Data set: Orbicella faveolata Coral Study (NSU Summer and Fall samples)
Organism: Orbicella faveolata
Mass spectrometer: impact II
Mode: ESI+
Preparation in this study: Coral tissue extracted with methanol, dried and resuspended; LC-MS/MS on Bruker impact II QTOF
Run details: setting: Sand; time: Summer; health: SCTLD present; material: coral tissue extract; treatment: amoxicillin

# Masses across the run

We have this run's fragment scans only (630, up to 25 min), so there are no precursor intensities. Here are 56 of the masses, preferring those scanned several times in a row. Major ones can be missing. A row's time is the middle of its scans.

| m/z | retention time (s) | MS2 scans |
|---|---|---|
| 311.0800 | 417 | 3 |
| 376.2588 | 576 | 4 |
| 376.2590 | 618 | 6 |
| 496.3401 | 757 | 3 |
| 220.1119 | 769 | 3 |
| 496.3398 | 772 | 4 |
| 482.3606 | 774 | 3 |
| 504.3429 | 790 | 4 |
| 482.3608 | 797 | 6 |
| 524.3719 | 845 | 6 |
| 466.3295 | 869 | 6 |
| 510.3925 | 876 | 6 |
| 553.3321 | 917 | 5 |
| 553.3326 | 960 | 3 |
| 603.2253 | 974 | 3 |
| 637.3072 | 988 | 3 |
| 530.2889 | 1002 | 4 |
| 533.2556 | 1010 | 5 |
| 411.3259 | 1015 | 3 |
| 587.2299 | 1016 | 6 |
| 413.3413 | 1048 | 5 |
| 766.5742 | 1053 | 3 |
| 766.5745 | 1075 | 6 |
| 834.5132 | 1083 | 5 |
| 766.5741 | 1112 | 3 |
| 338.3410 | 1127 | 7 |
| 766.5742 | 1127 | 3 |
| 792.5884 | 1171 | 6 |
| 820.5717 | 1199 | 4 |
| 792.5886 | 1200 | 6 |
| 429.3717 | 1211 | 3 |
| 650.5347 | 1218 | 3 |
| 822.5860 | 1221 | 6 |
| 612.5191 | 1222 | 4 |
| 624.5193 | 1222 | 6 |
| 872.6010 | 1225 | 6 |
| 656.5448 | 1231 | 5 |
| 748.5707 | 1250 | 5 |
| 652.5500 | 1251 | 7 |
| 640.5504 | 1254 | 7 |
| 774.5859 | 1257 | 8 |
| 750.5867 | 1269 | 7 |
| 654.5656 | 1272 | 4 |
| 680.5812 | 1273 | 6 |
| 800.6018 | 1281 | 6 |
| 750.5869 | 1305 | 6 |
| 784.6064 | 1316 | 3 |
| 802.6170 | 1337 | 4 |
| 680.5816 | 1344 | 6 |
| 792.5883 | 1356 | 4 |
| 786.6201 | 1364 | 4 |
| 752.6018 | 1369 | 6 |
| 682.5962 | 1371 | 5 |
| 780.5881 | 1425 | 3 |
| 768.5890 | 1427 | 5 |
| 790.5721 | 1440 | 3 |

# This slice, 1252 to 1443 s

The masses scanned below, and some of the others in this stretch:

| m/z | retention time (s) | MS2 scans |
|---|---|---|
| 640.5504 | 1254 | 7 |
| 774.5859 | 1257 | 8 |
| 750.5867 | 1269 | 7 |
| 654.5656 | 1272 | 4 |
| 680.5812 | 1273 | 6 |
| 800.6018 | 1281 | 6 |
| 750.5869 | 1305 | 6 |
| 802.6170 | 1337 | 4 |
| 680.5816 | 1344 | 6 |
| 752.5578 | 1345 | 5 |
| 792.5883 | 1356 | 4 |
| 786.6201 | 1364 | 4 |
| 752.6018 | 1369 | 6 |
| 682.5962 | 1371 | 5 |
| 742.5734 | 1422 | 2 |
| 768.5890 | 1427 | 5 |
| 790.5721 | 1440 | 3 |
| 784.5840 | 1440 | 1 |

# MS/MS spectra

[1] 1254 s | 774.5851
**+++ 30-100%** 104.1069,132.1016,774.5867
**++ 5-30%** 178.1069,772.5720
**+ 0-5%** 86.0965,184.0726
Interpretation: Ion formula probably C46H80NO8+.
Peak assignments:
104.1069 C5H14NO+
132.1016 C6H14NO2+
178.1069 C7H16NO4+
774.5867 C46H80NO8+ (precursor)

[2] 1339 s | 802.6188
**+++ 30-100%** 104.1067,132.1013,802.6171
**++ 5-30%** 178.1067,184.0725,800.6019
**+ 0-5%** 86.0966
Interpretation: Ion C48H84NO8+, likely [M+H]+ of C48H83NO8; structure open. Class: Glycerolipids.
Peak assignments:
104.1067 C5H14NO+
132.1013 C6H14NO2+
178.1067 C7H16NO4+
802.6171 C48H84NO8+ (precursor)

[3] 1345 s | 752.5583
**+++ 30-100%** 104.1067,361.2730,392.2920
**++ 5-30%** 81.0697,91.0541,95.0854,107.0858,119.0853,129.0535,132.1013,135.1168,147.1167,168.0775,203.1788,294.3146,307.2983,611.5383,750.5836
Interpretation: Lipid PE O-38:5 (C43H78NO7P, [M+H]+); chains and positions are not fixed.
Peak assignments:
81.0697 C6H9+
91.0541 C7H7+
95.0854 C7H11+
104.1067 C5H14NO+
107.0858 C8H11+
119.0853 C9H11+
132.1013 C6H14NO2+
135.1168 C10H15+
147.1167 C11H15+
168.0775 C5H15NO3P+
203.1788 C15H23+
294.3146 C20H40N+
307.2983 C21H39O+
361.2730 C23H37O3+
392.2920 C20H43NO4P+
611.5383 C41H71O3+

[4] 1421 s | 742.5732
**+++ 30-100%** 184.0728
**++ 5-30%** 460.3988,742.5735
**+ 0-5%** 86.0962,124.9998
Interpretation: Ion C42H81NO7P+, likely [M+H]+ of C42H80NO7P; structure open.

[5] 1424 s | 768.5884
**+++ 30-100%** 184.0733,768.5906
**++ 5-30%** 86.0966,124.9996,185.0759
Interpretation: Lipid: PC O-36:4 (C44H82NO7P, [M+H]+). Only the total of carbons and double bonds is known.
Peak assignments:
86.0966 C5H12N+
124.9996 C2H6O4P+
768.5906 C44H83NO7P+ (precursor)

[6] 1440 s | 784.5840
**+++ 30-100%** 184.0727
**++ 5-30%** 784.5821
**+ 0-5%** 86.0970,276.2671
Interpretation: Ion C44H83NO8P+, likely [M+H]+ of C44H82NO8P; structure open. Class: Glycerophospholipids.

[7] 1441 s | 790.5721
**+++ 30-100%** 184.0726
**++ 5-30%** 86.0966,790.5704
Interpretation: Lipid PC O-38:7 (C46H80NO7P, [M+H]+); chains and positions are not fixed.
Peak assignments:
86.0966 C5H12N+
790.5704 C46H81NO7P+ (precursor)

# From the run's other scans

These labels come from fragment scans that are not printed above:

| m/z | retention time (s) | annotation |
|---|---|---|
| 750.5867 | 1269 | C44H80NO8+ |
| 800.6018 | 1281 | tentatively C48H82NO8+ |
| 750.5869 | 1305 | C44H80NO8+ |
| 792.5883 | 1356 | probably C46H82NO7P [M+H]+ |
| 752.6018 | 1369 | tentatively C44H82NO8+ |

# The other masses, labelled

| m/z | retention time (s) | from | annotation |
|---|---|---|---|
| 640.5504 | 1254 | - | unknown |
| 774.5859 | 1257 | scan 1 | tentatively C46H80NO8+ |
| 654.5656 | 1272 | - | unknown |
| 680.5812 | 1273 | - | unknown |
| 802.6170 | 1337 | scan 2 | probably C48H83NO8 [M+H]+ |
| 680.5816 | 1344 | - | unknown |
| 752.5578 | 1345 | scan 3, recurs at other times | PE O-38:5, C43H78NO7P [M+H]+ (perhaps background, or a peak's tail) |
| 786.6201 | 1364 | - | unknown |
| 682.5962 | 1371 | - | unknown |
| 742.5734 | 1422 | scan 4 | probably C42H80NO7P [M+H]+ |
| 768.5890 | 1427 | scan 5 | PC O-36:4, C44H82NO7P [M+H]+ |
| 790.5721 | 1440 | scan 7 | PC O-38:7, C46H80NO7P [M+H]+ |
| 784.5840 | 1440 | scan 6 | probably C44H82NO8P [M+H]+ |